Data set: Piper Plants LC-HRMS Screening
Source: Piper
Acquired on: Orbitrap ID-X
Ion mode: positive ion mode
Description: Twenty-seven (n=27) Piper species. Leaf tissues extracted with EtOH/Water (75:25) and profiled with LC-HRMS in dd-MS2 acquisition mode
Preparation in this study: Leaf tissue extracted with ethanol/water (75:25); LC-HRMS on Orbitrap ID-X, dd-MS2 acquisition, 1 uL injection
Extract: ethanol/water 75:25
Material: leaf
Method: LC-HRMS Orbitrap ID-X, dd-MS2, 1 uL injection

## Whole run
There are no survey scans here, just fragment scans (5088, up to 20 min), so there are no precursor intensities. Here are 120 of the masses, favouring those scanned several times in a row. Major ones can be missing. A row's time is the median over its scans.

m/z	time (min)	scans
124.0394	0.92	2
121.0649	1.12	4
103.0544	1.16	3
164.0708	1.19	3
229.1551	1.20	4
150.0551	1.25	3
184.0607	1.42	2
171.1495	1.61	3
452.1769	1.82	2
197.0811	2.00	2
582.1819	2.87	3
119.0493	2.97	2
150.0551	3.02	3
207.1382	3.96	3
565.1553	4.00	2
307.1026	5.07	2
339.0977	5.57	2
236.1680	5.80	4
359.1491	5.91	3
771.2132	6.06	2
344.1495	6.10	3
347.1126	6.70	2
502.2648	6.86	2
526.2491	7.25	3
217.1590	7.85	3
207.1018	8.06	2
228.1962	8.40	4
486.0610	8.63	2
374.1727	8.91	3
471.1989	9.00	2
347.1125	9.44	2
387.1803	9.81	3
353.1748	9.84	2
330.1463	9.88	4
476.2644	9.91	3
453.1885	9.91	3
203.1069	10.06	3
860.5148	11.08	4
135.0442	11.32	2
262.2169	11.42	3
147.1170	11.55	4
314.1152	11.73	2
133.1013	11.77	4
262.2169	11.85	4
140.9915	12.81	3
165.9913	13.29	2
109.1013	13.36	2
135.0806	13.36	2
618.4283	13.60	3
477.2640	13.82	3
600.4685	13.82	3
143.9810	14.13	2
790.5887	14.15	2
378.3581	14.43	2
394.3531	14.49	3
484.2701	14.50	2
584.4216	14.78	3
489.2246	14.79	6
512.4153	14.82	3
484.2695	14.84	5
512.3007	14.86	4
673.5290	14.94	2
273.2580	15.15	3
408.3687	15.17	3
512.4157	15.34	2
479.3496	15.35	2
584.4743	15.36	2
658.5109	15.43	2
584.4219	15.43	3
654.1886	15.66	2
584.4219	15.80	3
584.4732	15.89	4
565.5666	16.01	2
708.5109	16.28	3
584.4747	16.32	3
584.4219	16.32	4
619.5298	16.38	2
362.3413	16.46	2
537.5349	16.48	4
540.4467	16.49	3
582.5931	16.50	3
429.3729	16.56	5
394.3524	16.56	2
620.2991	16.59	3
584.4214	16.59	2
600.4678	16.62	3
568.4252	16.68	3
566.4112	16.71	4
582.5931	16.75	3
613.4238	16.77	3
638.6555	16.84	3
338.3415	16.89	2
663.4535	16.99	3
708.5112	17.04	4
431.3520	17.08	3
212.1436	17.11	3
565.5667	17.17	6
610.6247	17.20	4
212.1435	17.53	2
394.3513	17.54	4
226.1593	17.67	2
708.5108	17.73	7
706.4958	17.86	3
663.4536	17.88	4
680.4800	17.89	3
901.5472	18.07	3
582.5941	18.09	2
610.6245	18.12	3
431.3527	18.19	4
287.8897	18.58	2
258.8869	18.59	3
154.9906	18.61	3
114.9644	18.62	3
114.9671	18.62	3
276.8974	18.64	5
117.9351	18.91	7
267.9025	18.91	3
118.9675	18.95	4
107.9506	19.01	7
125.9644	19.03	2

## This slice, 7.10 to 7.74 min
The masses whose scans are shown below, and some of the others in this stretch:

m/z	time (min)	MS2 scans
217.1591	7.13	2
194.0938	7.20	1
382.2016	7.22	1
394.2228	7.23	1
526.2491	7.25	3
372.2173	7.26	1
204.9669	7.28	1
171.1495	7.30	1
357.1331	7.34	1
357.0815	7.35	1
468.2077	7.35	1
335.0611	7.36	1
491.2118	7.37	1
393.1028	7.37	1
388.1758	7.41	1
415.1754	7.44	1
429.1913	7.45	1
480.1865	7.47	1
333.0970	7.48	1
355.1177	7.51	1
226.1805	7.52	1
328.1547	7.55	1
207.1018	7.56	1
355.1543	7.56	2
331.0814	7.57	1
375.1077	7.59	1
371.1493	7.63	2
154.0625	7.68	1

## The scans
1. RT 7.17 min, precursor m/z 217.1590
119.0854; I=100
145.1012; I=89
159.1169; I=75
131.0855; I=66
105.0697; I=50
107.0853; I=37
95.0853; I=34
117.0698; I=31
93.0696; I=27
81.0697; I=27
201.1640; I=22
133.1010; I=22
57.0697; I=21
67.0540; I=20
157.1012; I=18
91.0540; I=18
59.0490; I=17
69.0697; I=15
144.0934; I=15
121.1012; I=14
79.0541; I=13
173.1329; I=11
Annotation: The ion is C15H21O+. Confidence 1.00.
Assigned peaks:
57.0697 C4H9+
59.0490 C3H7O+
67.0540 C5H7+
69.0697 C5H9+
79.0541 C6H7+
81.0697 C6H9+
91.0540 C7H7+
93.0696 C7H9+
95.0853 C7H11+
105.0697 C8H9+
107.0853 C8H11+
117.0698 C9H9+
119.0854 C9H11+ (C6H10O lost)
121.1012 C9H13+ (C6H8O lost)
131.0855 C10H11+ (C5H10O lost)
133.1010 C10H13+ (C5H8O lost)
144.0934 C11H12+•
145.1012 C11H13+ (C4H8O lost)
157.1012 C12H13+ (C3H8O lost)
159.1169 C12H15+ (C3H6O lost)
173.1329 C13H17+ (C2H4O lost)

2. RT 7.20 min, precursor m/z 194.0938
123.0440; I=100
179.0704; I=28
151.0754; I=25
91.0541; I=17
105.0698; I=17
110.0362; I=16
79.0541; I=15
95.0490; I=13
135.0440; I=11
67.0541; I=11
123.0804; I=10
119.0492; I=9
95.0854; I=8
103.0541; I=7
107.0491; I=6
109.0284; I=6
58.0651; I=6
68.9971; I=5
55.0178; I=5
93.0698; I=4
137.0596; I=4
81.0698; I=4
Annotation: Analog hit: alpha-Asarone | CC=Cc1cc(OC)c(OC)cc1OC | [M]+ | delta -14.0157 | -CH2. Ion formula C11H14O3+. The link is tentative.
Assigned peaks:
55.0178 C3H3O+
67.0541 C5H7+
68.9971 C3HO2+
79.0541 C6H7+
81.0698 C6H9+
91.0541 C7H7+
95.0490 C6H7O+ (C5H7O2 lost)
103.0541 C8H7+ (C3H7O3 lost)
105.0698 C8H9+ (C3H5O3 lost)
107.0491 C7H7O+ (C4H7O2 lost)
110.0362 C6H6O2+•
119.0492 C8H7O+ (C3H7O2 lost)
123.0440 C7H7O2+ (C4H7O lost)
135.0440 C8H7O2+ (C3H7O lost)
137.0596 C8H9O2+ (C3H5O lost)
151.0754 C9H11O2+ (C2H3O lost)
179.0704 C10H11O3+ (CH3 lost)

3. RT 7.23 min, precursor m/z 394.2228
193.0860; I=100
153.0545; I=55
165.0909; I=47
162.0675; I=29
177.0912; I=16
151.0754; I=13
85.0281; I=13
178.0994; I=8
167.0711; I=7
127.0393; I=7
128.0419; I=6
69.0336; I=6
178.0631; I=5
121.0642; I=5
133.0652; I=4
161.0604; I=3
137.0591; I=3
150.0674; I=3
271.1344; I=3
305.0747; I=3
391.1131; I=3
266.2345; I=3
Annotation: Likely formula C21H28O6 ([M+NH4]+, ion C21H32NO6+). Confidence 0.77.
Assigned peaks:
69.0336 C4H5O+
85.0281 C4H5O2+
121.0642 C8H9O+
127.0393 C6H7O3+
133.0652 C9H9O+
151.0754 C9H11O2+
153.0545 C8H9O3+
162.0675 C10H10O2+•
165.0909 C10H13O2+
167.0711 C9H11O3+
177.0912 C11H13O2+
193.0860 C11H13O3+

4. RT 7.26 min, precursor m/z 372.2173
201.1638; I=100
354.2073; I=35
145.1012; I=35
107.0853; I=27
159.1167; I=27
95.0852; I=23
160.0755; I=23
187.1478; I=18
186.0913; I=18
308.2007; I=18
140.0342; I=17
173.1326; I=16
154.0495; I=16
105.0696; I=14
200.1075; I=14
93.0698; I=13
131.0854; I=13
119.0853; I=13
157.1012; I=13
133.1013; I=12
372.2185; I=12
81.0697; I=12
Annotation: The ion is C22H30NO4+. Confidence 0.98.
Assigned peaks:
81.0697 C6H9+
93.0698 C7H9+
95.0852 C7H11+
105.0696 C8H9+
107.0853 C8H11+
119.0853 C9H11+
131.0854 C10H11+
133.1013 C10H13+
140.0342 C6H6NO3+
145.1012 C11H13+
154.0495 C7H8NO3+
157.1012 C12H13+
159.1167 C12H15+
160.0755 C10H10NO+
173.1326 C13H17+
186.0913 C12H12NO+
187.1478 C14H19+
200.1075 C13H14NO+
201.1638 C15H21+
308.2007 C21H26NO+ (CH2O2 + H2O lost)
372.2185 precursor

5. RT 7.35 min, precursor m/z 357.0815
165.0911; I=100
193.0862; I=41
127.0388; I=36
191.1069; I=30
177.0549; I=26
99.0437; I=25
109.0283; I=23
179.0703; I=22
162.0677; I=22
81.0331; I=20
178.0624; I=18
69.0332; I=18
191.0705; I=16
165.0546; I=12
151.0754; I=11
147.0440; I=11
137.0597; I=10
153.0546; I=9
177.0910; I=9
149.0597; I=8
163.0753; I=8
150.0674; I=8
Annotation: Candidate ion formulas, none certain: C15H17O10+ 0.67; C16H16ClF2N2O3+ 0.26. The first would be C15H16O10 as [M+H]+. Assuming C15H17O10+: peaks explained: 193.0862 C11H13O3+, 191.1069 C12H15O2+, 191.0705 C11H11O3+, 179.0703 C10H11O3+, 177.0910 C11H13O2+, 177.0549 C10H9O3+, 165.0911 C10H13O2+, 165.0546 C9H9O3+, 163.0753 C10H11O2+, 153.0546 C8H9O3+, 151.0754 C9H11O2+, 149.0597 C9H9O2+, 147.0440 C9H7O2+, 137.0597 C8H9O2+, 127.0388 C6H7O3+, 109.0283 C6H5O2+, 99.0437 C5H7O2+, 81.0331 C5H5O+, 69.0332 C4H5O+.

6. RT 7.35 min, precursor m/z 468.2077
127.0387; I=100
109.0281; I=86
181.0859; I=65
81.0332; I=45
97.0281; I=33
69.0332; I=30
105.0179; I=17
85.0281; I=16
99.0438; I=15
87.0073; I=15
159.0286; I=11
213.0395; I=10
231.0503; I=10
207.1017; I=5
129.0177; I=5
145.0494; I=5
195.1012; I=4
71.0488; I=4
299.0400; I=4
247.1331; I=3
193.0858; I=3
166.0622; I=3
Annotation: Likely formula C19H30O12 ([M+NH4]+, ion C19H34NO12+). Confidence 0.96.
Assigned peaks:
69.0332 C4H5O+
71.0488 C4H7O+
81.0332 C5H5O+
85.0281 C4H5O2+
87.0073 C3H3O3+
97.0281 C5H5O2+
99.0438 C5H7O2+
105.0179 C3H5O4+
109.0281 C6H5O2+
127.0387 C6H7O3+
129.0177 C5H5O4+
145.0494 C6H9O4+
159.0286 C6H7O5+
181.0859 C10H13O3+
195.1012 C11H15O3+
207.1017 C12H15O3+
213.0395 C9H9O6+
231.0503 C9H11O7+

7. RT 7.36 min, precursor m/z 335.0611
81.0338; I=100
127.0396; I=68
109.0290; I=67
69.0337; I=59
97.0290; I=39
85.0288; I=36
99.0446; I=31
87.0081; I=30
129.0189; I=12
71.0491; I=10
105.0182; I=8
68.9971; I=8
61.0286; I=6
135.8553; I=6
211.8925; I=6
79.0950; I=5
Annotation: Best ion formula, uncertain: C12H15O11+. Confidence 0.75.
Assigned peaks:
61.0286 C2H5O2+
68.9971 C3HO2+
69.0337 C4H5O+
71.0491 C4H7O+
81.0338 C5H5O+
85.0288 C4H5O2+
87.0081 C3H3O3+
97.0290 C5H5O2+
99.0446 C5H7O2+
105.0182 C3H5O4+
109.0290 C6H5O2+
127.0396 C6H7O3+
129.0189 C5H5O4+

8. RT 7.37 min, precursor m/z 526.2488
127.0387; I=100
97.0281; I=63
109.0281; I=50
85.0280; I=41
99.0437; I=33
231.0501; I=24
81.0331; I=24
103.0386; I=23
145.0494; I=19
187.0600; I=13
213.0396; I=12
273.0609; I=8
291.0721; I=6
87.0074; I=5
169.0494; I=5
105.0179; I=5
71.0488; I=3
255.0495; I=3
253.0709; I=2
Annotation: Likely formula C22H36O13 ([M+NH4]+, ion C22H40NO13+). Confidence 0.99.
Assigned peaks:
81.0331 C5H5O+
85.0280 C4H5O2+
87.0074 C3H3O3+
97.0281 C5H5O2+
99.0437 C5H7O2+
103.0386 C4H7O3+
105.0179 C3H5O4+
109.0281 C6H5O2+
127.0387 C6H7O3+
145.0494 C6H9O4+
169.0494 C8H9O4+
187.0600 C8H11O5+
213.0396 C9H9O6+
231.0501 C9H11O7+
273.0609 C11H13O8+

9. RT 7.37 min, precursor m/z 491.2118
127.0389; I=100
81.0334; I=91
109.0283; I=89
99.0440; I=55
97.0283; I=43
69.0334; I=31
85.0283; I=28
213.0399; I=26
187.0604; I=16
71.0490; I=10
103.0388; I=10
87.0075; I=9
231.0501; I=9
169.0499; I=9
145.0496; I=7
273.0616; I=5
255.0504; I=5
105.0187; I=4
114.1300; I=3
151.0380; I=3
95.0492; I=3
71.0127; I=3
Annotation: Candidate ion formulas, none certain: C22H35O12+ 0.55. The first would be C22H34O12 as [M+H]+. Assuming C22H35O12+: fragments: 255.0504 C11H11O7+, 231.0501 C9H11O7+, 213.0399 C9H9O6+, 187.0604 C8H11O5+, 169.0499 C8H9O4+, 145.0496 C6H9O4+, 127.0389 C6H7O3+, 109.0283 C6H5O2+, 103.0388 C4H7O3+, 99.0440 C5H7O2+, 97.0283 C5H5O2+, 87.0075 C3H3O3+, 85.0283 C4H5O2+, 81.0334 C5H5O+, 71.0490 C4H7O+, 69.0334 C4H5O+.

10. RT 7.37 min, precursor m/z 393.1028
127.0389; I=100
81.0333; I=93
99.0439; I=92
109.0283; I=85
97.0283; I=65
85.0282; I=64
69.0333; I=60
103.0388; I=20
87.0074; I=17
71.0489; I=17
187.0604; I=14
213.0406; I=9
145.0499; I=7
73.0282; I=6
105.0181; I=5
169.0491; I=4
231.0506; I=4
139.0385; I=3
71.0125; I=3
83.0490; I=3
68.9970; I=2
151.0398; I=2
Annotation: The ion is C15H21O12+. Confidence 0.98.
Assigned peaks:
69.0333 C4H5O+
71.0489 C4H7O+
73.0282 C3H5O2+
81.0333 C5H5O+
85.0282 C4H5O2+
87.0074 C3H3O3+
97.0283 C5H5O2+
99.0439 C5H7O2+
103.0388 C4H7O3+
105.0181 C3H5O4+
109.0283 C6H5O2+
127.0389 C6H7O3+
145.0499 C6H9O4+
169.0491 C8H9O4+
187.0604 C8H11O5+

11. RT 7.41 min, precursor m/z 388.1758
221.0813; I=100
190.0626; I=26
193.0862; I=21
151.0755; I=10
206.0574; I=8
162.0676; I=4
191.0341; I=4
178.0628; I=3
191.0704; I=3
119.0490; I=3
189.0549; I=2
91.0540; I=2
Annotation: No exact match. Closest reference: n-feruloyl-3-methoxytyramine, COc1cc(C=CC(O)=NCCc2ccc(O)c(OC)c2)ccc1O ([M+H]+ 344.1492), shifted by +44.0262 (+C2H4O). Formula C21H25NO6, [M+H]+. The scaffold is a hypothesis.
Assigned peaks:
119.0490 C8H7O+
151.0755 C9H11O2+
189.0549 C11H9O3+
190.0626 C11H10O3+•
193.0862 C11H13O3+
221.0813 C12H13O4+

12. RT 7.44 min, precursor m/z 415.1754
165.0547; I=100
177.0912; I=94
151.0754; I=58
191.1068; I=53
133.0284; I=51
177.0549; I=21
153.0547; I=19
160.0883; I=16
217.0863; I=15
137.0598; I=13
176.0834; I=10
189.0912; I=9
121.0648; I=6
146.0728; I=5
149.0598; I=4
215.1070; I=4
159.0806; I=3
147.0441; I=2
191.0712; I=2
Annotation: The ion is C23H27O7+. Confidence 0.97.
Assigned peaks:
121.0648 C8H9O+
133.0284 C8H5O2+
137.0598 C8H9O2+
149.0598 C9H9O2+
151.0754 C9H11O2+
153.0547 C8H9O3+
160.0883 C11H12O+•
165.0547 C9H9O3+
177.0549 C10H9O3+
177.0912 C11H13O2+
189.0912 C12H13O2+
191.1068 C12H15O2+
215.1070 C14H15O2+
217.0863 C13H13O3+

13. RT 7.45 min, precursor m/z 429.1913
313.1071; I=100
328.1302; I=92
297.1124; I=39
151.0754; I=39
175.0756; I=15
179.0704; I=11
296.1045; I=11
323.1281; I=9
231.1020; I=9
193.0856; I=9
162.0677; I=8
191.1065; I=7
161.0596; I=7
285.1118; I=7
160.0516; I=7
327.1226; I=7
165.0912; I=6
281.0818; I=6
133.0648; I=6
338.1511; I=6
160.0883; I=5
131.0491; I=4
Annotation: Best ion formula, uncertain: C24H29O7+. Confidence 0.90.
Assigned peaks:
131.0491 C9H7O+
133.0648 C9H9O+
151.0754 C9H11O2+
161.0596 C10H9O2+
165.0912 C10H13O2+
175.0756 C11H11O2+
179.0704 C10H11O3+
191.1065 C12H15O2+
193.0856 C11H13O3+
231.1020 C14H15O3+
285.1118 C17H17O4+
296.1045 C18H16O4+•
297.1124 C18H17O4+
313.1071 C18H17O5+
323.1281 C20H19O4+
327.1226 C19H19O5+
328.1302 C19H20O5+•

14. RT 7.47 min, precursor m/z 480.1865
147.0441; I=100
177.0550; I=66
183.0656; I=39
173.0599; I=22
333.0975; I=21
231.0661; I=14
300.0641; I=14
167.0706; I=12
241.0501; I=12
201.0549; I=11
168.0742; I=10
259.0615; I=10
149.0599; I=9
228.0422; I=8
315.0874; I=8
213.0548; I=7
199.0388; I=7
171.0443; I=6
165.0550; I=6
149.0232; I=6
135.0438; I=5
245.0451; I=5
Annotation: Best ion formula, uncertain: C23H30NO10+. Confidence 0.55.
Assigned peaks:
135.0438 C8H7O2+
147.0441 C9H7O2+
149.0232 C8H5O3+
149.0599 C9H9O2+
165.0550 C9H9O3+
167.0706 C9H11O3+
171.0443 C11H7O2+
173.0599 C11H9O2+
177.0550 C10H9O3+
183.0656 C9H11O4+
199.0388 C12H7O3+
201.0549 C12H9O3+
213.0548 C13H9O3+
241.0501 C14H9O4+
245.0451 C13H9O5+
333.0975 C17H17O7+

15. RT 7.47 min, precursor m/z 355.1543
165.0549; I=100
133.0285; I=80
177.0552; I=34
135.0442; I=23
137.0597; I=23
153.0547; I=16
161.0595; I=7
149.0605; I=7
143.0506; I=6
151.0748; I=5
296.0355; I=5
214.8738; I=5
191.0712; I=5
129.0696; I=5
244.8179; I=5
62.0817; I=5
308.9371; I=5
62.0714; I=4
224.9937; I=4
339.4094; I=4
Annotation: The ion is C21H23O5+. Confidence 0.99.
Assigned peaks:
129.0696 C10H9+
133.0285 C8H5O2+
135.0442 C8H7O2+
137.0597 C8H9O2+
149.0605 C9H9O2+
151.0748 C9H11O2+
153.0547 C8H9O3+
161.0595 C10H9O2+
165.0549 C9H9O3+
177.0552 C10H9O3+

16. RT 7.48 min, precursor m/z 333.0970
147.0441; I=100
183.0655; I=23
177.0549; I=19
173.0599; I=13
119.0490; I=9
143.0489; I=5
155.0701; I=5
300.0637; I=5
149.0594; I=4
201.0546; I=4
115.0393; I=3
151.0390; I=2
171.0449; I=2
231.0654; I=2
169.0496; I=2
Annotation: The ion is C17H17O7+. Confidence 0.92.
Assigned peaks:
119.0490 C8H7O+
143.0489 C10H7O+
147.0441 C9H7O2+
149.0594 C9H9O2+
155.0701 C8H11O3+
173.0599 C11H9O2+
177.0549 C10H9O3+
183.0655 C9H11O4+

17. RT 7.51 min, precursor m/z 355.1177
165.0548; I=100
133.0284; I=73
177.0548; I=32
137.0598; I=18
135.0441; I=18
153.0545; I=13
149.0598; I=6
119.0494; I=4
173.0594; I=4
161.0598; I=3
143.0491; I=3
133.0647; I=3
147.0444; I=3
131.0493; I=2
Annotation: Likely formula C20H18O6 ([M+H]+, ion C20H19O6+). Confidence 0.71.
Assigned peaks:
133.0284 C8H5O2+
135.0441 C8H7O2+
137.0598 C8H9O2+
149.0598 C9H9O2+
153.0545 C8H9O3+
165.0548 C9H9O3+
177.0548 C10H9O3+

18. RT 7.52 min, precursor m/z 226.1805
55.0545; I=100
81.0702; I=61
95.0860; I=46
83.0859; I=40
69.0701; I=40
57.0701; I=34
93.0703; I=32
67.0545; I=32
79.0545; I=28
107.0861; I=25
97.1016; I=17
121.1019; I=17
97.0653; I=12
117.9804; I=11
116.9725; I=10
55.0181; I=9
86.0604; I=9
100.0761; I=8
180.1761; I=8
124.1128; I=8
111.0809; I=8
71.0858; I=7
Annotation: The ion is C13H24NO2+. Confidence 1.00.
Assigned peaks:
55.0181 C3H3O+
55.0545 C4H7+
57.0701 C4H9+
67.0545 C5H7+
69.0701 C5H9+
71.0858 C5H11+
79.0545 C6H7+
81.0702 C6H9+
83.0859 C6H11+
86.0604 C4H8NO+
93.0703 C7H9+
95.0860 C7H11+
97.0653 C6H9O+
97.1016 C7H13+
100.0761 C5H10NO+
107.0861 C8H11+
111.0809 C7H11O+
121.1019 C9H13+
124.1128 C8H14N+

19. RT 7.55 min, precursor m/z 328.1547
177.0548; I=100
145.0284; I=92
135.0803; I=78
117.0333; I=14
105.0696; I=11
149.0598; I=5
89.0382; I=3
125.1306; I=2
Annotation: The ion is C19H22NO4+. Confidence 1.00. Class: Phenols.
Assigned peaks:
105.0696 C8H9+
117.0333 C8H5O+
135.0803 C9H11O+
145.0284 C9H5O2+
149.0598 C9H9O2+
177.0548 C10H9O3+

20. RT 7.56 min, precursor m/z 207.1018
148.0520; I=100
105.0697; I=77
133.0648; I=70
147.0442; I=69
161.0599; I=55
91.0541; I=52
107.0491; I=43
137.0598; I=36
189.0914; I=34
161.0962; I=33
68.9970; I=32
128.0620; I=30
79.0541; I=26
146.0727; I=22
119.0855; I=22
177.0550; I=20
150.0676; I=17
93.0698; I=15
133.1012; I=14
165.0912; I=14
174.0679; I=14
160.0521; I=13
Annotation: The ion is C12H15O3+. Confidence 1.00.
Assigned peaks:
68.9970 C3HO2+
79.0541 C6H7+
91.0541 C7H7+
93.0698 C7H9+
105.0697 C8H9+
107.0491 C7H7O+
119.0855 C9H11+ (C3H4O3 lost)
128.0620 C10H8+•
133.0648 C9H9O+ (C3H6O2 lost)
133.1012 C10H13+ (C2H2O3 lost)
137.0598 C8H9O2+ (C4H6O lost)
146.0727 C10H10O+•
147.0442 C9H7O2+ (C3H8O lost)
148.0520 C9H8O2+•
150.0676 C9H10O2+•
160.0521 C10H8O2+•
161.0599 C10H9O2+ (C2H6O lost)
161.0962 C11H13O+ (CH2O2 lost)
165.0912 C10H13O2+ (C2H2O lost)
174.0679 C11H10O2+•
177.0550 C10H9O3+ (C2H6 lost)
189.0914 C12H13O2+ (H2O lost)

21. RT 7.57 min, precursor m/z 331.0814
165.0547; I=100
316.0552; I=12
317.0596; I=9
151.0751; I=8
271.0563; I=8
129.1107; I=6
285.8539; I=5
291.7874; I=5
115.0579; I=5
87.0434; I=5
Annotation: The ion is C17H15O7+. Confidence 0.92.
Assigned peaks:
87.0434 C4H7O2+
151.0751 C9H11O2+
165.0547 C9H9O3+

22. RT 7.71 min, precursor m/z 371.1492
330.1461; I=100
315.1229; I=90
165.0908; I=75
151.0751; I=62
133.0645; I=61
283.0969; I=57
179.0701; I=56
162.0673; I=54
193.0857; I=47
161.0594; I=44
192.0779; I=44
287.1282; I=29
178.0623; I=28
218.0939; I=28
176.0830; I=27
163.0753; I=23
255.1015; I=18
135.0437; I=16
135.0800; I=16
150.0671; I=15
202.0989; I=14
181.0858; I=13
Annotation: The ion is C21H23O6+. Confidence 0.96.
Assigned peaks:
133.0645 C9H9O+
135.0437 C8H7O2+
135.0800 C9H11O+
150.0671 C9H10O2+•
151.0751 C9H11O2+
161.0594 C10H9O2+
162.0673 C10H10O2+•
163.0753 C10H11O2+
165.0908 C10H13O2+
176.0830 C11H12O2+•
178.0623 C10H10O3+•
179.0701 C10H11O3+
181.0858 C10H13O3+
192.0779 C11H12O3+•
193.0857 C11H13O3+
202.0989 C13H14O2+•
218.0939 C13H14O3+•
255.1015 C16H15O3+
283.0969 C17H15O4+ (C4H8O2 lost)
287.1282 C17H19O4+ (C4H4O2 lost)
315.1229 C18H19O5+ (C3H4O lost)
330.1461 C19H22O5+•

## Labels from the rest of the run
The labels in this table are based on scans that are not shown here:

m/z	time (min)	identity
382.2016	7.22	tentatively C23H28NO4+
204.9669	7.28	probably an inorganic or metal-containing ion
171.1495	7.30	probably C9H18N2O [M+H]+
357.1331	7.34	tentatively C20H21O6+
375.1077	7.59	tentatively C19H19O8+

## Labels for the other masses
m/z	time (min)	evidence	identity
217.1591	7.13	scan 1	C15H21O+
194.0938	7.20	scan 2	C11H14O3+
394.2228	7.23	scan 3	probably C21H28O6 [M+NH4]+
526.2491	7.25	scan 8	probably C22H36O13 [M+NH4]+
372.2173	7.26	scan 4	C22H30NO4+
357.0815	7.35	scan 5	unknown
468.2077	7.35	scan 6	probably C19H30O12 [M+NH4]+
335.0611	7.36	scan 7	tentatively C12H15O11+
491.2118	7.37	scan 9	unknown
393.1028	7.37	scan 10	C15H21O12+
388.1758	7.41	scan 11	probably C21H25NO6 [M+H]+
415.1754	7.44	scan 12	C23H27O7+
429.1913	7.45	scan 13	tentatively C24H29O7+
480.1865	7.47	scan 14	tentatively C23H30NO10+
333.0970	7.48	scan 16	C17H17O7+
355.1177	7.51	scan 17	probably C20H18O6 [M+H]+
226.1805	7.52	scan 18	C13H24NO2+
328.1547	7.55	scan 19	C19H22NO4+
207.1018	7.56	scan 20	C12H15O3+
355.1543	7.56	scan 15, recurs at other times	C21H23O5+ (perhaps background, or a peak's tail)
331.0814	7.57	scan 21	C17H15O7+
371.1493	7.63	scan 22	C21H23O6+
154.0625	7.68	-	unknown